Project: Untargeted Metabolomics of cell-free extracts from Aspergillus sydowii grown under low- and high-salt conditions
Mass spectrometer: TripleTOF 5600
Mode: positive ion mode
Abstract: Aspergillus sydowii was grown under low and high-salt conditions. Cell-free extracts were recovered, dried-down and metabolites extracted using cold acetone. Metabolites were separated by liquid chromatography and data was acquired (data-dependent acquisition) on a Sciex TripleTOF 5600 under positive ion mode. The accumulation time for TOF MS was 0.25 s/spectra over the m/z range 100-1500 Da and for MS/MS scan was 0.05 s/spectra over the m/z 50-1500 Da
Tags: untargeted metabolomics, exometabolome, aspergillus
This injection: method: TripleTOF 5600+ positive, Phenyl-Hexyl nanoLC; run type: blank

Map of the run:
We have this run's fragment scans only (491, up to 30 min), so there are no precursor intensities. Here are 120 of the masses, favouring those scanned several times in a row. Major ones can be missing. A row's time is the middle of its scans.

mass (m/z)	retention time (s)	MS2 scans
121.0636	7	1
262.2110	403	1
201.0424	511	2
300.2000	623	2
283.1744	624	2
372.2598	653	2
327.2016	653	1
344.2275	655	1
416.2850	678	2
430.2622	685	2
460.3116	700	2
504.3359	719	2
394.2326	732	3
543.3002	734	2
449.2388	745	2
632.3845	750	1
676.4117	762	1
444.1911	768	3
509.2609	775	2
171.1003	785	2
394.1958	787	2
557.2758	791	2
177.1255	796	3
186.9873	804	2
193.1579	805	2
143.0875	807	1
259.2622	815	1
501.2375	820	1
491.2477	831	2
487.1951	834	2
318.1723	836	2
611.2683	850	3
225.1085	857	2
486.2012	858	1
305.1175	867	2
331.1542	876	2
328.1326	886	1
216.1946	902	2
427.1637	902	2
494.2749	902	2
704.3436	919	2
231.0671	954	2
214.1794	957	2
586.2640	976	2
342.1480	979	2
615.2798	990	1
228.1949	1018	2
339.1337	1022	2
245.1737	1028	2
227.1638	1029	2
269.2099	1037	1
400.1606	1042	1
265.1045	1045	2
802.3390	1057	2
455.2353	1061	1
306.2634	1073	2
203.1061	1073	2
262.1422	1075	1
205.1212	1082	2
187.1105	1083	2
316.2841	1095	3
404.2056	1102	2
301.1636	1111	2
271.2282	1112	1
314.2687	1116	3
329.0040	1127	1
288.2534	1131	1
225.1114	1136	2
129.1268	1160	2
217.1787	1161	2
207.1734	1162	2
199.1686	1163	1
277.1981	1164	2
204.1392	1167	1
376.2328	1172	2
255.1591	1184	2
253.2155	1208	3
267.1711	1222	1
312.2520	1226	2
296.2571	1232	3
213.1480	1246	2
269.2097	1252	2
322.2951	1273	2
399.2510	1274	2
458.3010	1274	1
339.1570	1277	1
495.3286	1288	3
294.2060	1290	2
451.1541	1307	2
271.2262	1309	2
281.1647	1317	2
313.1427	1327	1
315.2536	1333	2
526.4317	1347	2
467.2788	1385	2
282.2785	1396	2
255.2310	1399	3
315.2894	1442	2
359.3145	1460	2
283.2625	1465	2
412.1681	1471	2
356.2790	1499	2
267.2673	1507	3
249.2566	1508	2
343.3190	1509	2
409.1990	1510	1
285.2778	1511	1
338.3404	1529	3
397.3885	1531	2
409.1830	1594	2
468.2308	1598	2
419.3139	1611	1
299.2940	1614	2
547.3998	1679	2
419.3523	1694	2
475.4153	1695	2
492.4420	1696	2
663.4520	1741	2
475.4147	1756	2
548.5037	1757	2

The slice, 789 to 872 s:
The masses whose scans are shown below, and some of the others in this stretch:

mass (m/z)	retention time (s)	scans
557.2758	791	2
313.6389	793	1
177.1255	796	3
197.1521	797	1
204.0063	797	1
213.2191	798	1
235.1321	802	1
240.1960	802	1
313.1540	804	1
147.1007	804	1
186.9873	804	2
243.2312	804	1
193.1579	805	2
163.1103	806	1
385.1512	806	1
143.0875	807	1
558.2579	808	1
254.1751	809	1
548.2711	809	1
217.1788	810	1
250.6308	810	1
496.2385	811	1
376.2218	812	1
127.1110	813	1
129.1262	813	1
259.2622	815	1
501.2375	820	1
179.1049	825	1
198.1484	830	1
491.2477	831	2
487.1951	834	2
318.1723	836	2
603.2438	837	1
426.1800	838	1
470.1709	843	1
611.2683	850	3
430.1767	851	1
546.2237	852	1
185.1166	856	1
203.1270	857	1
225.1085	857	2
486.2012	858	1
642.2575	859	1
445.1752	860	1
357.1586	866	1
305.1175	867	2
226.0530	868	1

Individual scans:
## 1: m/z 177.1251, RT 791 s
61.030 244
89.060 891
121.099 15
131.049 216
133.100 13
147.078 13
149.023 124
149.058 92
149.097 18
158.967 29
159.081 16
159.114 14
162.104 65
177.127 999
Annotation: Formula candidates: C7H17N2O3+, score 0.14. Fragments with one fitting formula: 89.060 C4H9O2+, 61.030 C2H5O2+. Possible markers: 89.060 (polyethylene glycol unit).

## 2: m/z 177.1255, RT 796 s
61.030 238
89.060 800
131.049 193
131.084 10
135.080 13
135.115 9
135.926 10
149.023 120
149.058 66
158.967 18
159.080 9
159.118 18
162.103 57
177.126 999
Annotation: Fragments with one fitting formula: 89.060 C4H9O2+, 61.030 C2H5O2+. Possible markers: 89.060 (polyethylene glycol unit).

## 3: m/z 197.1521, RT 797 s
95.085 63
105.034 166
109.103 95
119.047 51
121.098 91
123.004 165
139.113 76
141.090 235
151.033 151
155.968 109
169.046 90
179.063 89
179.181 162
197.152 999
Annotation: Losses from the precursor: C4H8 to 141.090.

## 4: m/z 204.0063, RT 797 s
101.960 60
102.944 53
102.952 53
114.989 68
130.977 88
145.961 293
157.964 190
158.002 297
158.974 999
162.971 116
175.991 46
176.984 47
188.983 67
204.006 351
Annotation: Reads as inorganic or metal-containing ion. Estimated probability 0.80.

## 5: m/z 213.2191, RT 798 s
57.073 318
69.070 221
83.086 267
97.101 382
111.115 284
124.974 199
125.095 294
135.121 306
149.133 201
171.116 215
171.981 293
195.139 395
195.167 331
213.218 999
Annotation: Fragments with one fitting formula: 111.115 C8H15+, 97.101 C7H13+, 83.086 C6H11+, 69.070 C5H9+.

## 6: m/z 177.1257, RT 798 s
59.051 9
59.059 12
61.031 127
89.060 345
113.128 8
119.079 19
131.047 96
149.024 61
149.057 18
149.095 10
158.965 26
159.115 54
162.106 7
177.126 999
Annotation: Losses from the precursor: H2O to 159.115.

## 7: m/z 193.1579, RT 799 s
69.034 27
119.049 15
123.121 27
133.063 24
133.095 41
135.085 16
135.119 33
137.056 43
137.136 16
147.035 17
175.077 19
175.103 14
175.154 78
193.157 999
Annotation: Best ion formula, uncertain: C13H21O+. A better scan would help confirm this.

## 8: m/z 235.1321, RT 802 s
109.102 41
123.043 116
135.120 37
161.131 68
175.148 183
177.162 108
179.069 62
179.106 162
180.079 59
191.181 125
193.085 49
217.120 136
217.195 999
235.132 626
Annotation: Best ion formula, uncertain: C14H19O3+.

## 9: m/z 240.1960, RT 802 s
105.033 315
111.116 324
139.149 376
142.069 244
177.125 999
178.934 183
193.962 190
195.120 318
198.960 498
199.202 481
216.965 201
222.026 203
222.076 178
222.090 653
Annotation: Fragments with one fitting formula: 139.149 C10H19+, 111.116 C8H15+.

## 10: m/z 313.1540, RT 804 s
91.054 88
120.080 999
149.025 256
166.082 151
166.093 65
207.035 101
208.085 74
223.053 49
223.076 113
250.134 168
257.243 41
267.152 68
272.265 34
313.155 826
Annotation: Best ion formula, uncertain: C18H21N2O3+. A better scan would help confirm this. Estimated probability 0.60.
Peaks:
m/z 91.054 C7H7+
m/z 120.080 C8H10N+
m/z 149.025 C8H5O3+
m/z 223.076 C15H11O2+
m/z 267.152 C17H19N2O+
m/z 313.155 precursor
Structure candidates for C18H20N2O3 [M+H]+, most likely first:
Phe-Phe, NC(Cc1ccccc1)C(=O)NC(Cc1ccccc1)C(=O)O (31%)
Cc1ccc(NC(=O)NC(Cc2ccccc2)C(=O)O)cc1C (4%)
something else (65%)

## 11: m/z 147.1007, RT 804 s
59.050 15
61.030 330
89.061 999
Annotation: Best ion formula, uncertain: C7H15O3+. Estimated probability 0.52.
Peaks:
m/z 61.030 C2H5O2+
m/z 89.061 C4H9O2+

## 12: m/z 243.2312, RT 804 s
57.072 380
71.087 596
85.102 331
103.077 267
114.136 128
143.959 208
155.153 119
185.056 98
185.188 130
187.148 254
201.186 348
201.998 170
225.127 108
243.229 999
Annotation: Best ion formula, uncertain: C15H31O2+. Estimated probability 0.86.
Peaks:
m/z 57.072 C4H9+
m/z 71.087 C5H11+
m/z 85.102 C6H13+
m/z 103.077 C5H11O2+
m/z 201.186 C12H25O2+
Structure candidates for C15H30O2 [M+H]+, most likely first:
Methyl tetradecanoate, CCCCCCCCCCCCCC(=O)OC (25%)
something else (75%)

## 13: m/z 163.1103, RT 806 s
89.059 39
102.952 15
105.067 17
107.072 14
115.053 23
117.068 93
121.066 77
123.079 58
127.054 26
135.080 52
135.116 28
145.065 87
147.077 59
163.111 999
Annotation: Losses from the precursor: CO to 135.116, C2H4 to 135.080, C2H6O to 117.068.

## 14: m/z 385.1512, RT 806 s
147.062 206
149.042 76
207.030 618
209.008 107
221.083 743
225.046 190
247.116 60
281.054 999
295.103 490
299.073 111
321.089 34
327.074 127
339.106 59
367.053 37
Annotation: Reads as siloxane background ion. Estimated probability 0.95.

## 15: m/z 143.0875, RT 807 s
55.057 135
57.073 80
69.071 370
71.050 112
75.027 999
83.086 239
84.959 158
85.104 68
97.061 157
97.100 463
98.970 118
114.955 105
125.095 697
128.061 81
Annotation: Fragments with one fitting formula: 97.100 C7H13+, 83.086 C6H11+.

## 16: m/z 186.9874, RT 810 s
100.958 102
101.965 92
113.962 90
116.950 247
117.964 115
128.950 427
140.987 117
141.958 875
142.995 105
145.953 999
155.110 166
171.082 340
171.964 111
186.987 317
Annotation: Reads as inorganic or metal-containing ion. Estimated probability 0.80.

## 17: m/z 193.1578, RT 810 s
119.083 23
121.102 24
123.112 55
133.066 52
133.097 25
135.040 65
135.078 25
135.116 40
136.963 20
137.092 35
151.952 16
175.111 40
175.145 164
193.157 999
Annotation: Best ion formula, uncertain: C13H21O+.

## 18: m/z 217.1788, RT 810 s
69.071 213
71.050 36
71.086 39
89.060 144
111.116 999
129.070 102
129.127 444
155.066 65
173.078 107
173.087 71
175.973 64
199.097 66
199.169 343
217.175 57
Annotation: Ion C12H25O3+, likely [M+H]+ of C12H24O3; structure open. Estimated probability 0.94.
Peaks:
m/z 69.071 C5H9+
m/z 111.116 C8H15+
m/z 129.127 C8H17O+
m/z 199.169 C12H23O2+
Structure candidates for C12H24O3 [M+H]+, most likely first:
CC(C)C(=O)OCC(C)(C)C(O)C(C)C (20%)
3-hydroxy-2,4,4-trimethylpentyl 2-methylpropanoate, CC(C)C(=O)OCC(C)C(O)C(C)(C)C (3%)
Propanoic acid, 2-methyl-, 2-ethyl-3-hydroxyhexyl ester, CCCC(O)C(CC)COC(=O)C(C)C (3%)
something else (74%)

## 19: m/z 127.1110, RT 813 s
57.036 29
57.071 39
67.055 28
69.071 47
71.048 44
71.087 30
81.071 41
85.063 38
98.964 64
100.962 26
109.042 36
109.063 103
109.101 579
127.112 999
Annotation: Ion C8H15O+, likely [M+H]+ of C8H14O; structure open. Estimated probability 0.81.
Peaks:
m/z 57.071 C4H9+
m/z 67.055 C5H7+
m/z 69.071 C5H9+
m/z 71.048 C4H7O+
m/z 71.087 C5H11+
m/z 81.071 C6H9+
m/z 109.101 C8H13+
m/z 127.112 precursor

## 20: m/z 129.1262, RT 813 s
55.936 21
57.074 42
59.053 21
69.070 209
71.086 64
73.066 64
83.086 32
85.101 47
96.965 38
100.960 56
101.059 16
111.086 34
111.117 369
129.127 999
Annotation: The ion is C8H17O+. Estimated probability 1.00.
Peaks:
m/z 69.070 C5H9+
m/z 71.086 C5H11+
m/z 73.066 C4H9O+
m/z 83.086 C6H11+
m/z 85.101 C6H13+
m/z 111.117 C8H15+
m/z 129.127 precursor

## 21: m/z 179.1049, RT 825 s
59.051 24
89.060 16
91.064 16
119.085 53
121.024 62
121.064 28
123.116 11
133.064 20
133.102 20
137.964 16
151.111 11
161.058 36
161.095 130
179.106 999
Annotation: Ion C9H16NaO2+, likely [M+Na]+ of C9H16O2; structure open. Another ion of the same compound would help confirm this. Estimated probability 0.80.
Peaks:
m/z 59.051 C3H7O+
m/z 121.024 C5H6NaO2+
m/z 133.064 C7H10NaO+
m/z 151.111 C8H16NaO+
m/z 161.095 C9H14NaO+
m/z 179.106 precursor

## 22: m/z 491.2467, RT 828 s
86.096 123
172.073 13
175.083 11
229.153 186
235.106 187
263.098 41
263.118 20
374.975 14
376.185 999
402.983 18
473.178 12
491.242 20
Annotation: Ion C24H35N4O7+, likely [M+H]+ of C24H34N4O7; structure open. Estimated probability 0.84.
Peaks:
m/z 86.096 C5H12N+
m/z 229.153 C11H21N2O3+
m/z 263.098 C8H15N4O6+
m/z 376.185 C19H26N3O5+
Structure candidates for C24H34N4O7 [M+H]+, most likely first:
CC(C)CC(NC(=O)C(Cc1ccccc1)NC(=O)C(N)CC(=O)O)C(=O)N1CCCC1C(=O)O (in silico) (7%)
CCC(C)C(NC(=O)C(Cc1ccccc1)NC(=O)C(N)CC(=O)O)C(=O)N1CCCC1C(=O)O (in silico) (6%)
something else (87%)

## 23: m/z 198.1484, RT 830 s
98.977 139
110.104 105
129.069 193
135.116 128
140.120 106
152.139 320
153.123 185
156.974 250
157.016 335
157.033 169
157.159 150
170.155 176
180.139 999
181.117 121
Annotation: Losses from the precursor: H2O to 180.139, CO to 170.155.

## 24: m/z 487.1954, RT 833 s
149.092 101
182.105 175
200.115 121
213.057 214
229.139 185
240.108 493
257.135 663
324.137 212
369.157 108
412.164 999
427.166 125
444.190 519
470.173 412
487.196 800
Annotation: Losses from the precursor: NH3 to 470.173, HNCO to 444.190, C2H5NO2 to 412.164.

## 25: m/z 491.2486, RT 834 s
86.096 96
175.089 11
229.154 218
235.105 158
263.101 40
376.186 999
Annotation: Ion C24H35N4O7+, likely [M+H]+ of C24H34N4O7; structure open. Estimated probability 0.84.
Peaks:
m/z 86.096 C5H12N+
m/z 229.154 C11H21N2O3+
m/z 235.105 C7H15N4O5+
m/z 376.186 C19H26N3O5+
Structure candidates for C24H34N4O7 [M+H]+, most likely first:
CC(C)CC(NC(=O)C(Cc1ccccc1)NC(=O)C(N)CC(=O)O)C(=O)N1CCCC1C(=O)O (in silico) (7%)
CCC(C)C(NC(=O)C(Cc1ccccc1)NC(=O)C(N)CC(=O)O)C(=O)N1CCCC1C(=O)O (in silico) (6%)
something else (87%)

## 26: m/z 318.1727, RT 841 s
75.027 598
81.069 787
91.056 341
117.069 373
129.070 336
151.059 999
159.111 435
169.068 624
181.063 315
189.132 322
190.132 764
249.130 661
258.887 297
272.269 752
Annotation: Losses from the precursor: C5H7NO3 to 189.132.

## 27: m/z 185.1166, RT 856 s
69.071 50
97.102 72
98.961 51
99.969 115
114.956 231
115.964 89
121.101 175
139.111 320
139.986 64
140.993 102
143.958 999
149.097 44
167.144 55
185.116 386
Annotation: The ion is C10H17O3+. A better scan would help confirm this. Much of the strong signal is not assigned to this ion.

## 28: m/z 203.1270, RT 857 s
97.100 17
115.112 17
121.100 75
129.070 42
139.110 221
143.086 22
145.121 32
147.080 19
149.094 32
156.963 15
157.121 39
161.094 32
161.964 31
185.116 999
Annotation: [M+H]+ of C10H18O4; a weak lead is Sebacic acid, O=C(O)CCCCCCCCC(=O)O or something close to it. Estimated probability 0.57. Class: Fatty Acyls.
Peaks:
m/z 121.100 C9H13+
m/z 139.110 C9H15O+
m/z 185.116 C10H17O3+
Structure candidates for C10H18O4 [M+H]+, most likely first:
Sebacic acid, O=C(O)CCCCCCCCC(=O)O (44%)
something else (56%)

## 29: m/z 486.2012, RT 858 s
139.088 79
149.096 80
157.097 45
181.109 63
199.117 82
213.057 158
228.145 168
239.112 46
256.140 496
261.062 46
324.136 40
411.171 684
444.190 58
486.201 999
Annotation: Ion C20H32N5O7S+, likely [M+H]+ of C20H31N5O7S; structure open. Estimated probability 0.88. Class: Carboxylic acids and derivatives.
Peaks:
m/z 139.088 C7H11N2O+
m/z 149.096 C10H13O+
m/z 157.097 C7H13N2O2+
m/z 228.145 C9H18N5O2+
m/z 261.062 C11H9N4O4+
m/z 411.171 C18H27N4O5S+
m/z 444.190 C18H30N5O6S+
m/z 486.201 precursor
Structure candidates for C20H31N5O7S [M+H]+, most likely first:
COc1cc(C)c(S(=O)(=O)NC(N)=NCCCC(NC(C)=O)C(=O)NCC(=O)O)c(C)c1C (in silico) (15%)
something else (85%)

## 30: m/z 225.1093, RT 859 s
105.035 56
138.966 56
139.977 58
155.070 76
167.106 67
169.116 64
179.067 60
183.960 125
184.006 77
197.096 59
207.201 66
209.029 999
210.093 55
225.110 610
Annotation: Comes out with scan 28, and the two masses fit one molecule, C10H18O4, as [M+H]+ there and [M+Na]+ here. Going by this scan only: Best ion formula, uncertain: C12H17O4+. A better scan would help confirm this.

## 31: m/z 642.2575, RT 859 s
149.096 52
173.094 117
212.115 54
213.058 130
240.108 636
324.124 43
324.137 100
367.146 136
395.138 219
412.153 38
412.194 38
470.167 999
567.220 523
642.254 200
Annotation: Ion C26H40N7O10S+, likely [M+H]+ of C26H39N7O10S; structure open. Estimated probability 0.79.
Peaks:
m/z 149.096 C10H13O+
m/z 173.094 C7H13N2O3+
m/z 567.220 C24H35N6O8S+
m/z 642.254 precursor
Structure candidates for C26H39N7O10S [M+H]+, most likely first:
COc1cc(C)c(S(=O)(=O)NC(N)=NCCCC(NC(=O)N2CCCC2C(=O)NCC(=O)O)C(=O)NCC(=O)O)c(C)c1C (in silico) (16%)
something else (84%)

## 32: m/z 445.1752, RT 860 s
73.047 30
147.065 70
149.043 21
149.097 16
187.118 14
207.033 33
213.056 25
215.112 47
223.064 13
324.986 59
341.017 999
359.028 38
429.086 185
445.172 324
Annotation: Reads as siloxane background ion. Estimated probability 0.95.

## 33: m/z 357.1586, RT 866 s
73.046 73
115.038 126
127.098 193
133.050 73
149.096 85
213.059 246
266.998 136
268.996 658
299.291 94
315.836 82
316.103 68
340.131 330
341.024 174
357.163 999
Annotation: Losses from the precursor: NH3 to 340.131.

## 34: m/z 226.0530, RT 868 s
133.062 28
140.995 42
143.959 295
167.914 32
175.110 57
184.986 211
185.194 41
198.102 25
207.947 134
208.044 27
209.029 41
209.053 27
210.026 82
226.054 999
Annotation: Losses from the precursor: NH3 to 209.029.

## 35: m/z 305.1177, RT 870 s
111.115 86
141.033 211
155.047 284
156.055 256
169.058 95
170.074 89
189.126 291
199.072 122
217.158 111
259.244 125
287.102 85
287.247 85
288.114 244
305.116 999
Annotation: Fragments with one fitting formula: 111.115 C8H15+.

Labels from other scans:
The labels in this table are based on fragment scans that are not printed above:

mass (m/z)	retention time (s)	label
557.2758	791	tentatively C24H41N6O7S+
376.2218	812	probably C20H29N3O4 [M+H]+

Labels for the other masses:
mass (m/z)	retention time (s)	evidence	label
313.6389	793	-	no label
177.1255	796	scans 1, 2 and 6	no label
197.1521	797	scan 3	no label
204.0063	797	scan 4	probably an inorganic or metal-containing ion
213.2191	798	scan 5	no label
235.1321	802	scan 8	tentatively C14H19O3+
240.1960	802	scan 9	no label
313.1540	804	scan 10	tentatively C18H21N2O3+
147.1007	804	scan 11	tentatively C7H15O3+
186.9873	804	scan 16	probably an inorganic or metal-containing ion
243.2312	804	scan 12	tentatively C15H31O2+
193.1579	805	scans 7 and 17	tentatively C13H21O+
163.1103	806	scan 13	no label
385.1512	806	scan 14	probably a siloxane background ion
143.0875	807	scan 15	no label
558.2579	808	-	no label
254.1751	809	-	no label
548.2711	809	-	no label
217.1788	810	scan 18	probably C12H24O3 [M+H]+
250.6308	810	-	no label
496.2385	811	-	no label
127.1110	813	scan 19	probably C8H14O [M+H]+
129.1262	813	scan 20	C8H17O+
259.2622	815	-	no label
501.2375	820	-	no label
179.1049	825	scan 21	probably C9H16O2 [M+Na]+
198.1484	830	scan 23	no label
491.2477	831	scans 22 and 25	probably C24H34N4O7 [M+H]+
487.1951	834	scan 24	no label
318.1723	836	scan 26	no label
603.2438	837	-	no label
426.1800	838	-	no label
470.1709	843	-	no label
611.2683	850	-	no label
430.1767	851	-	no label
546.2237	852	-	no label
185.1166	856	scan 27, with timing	probably [M+H-H2O]+ of the molecule that gives 203.1270 (tentatively Sebacic acid or an isomer)
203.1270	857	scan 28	tentatively Sebacic acid or an isomer, C10H18O4 [M+H]+
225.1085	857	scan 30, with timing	tentatively C12H17O4+, though it may just be [M+Na]+ of the molecule that gives 203.1270 (tentatively Sebacic acid or an isomer)
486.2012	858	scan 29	probably C20H31N5O7S [M+H]+
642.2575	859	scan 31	probably C26H39N7O10S [M+H]+
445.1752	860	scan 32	probably a siloxane background ion
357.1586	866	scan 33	no label
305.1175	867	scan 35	no label
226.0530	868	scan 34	no label

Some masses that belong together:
- At 857 s, 2 masses probably come from one molecule, tentatively Sebacic acid or an isomer (C10H18O4): 203.1270 [M+H]+ and 185.1166 [M+H-H2O]+.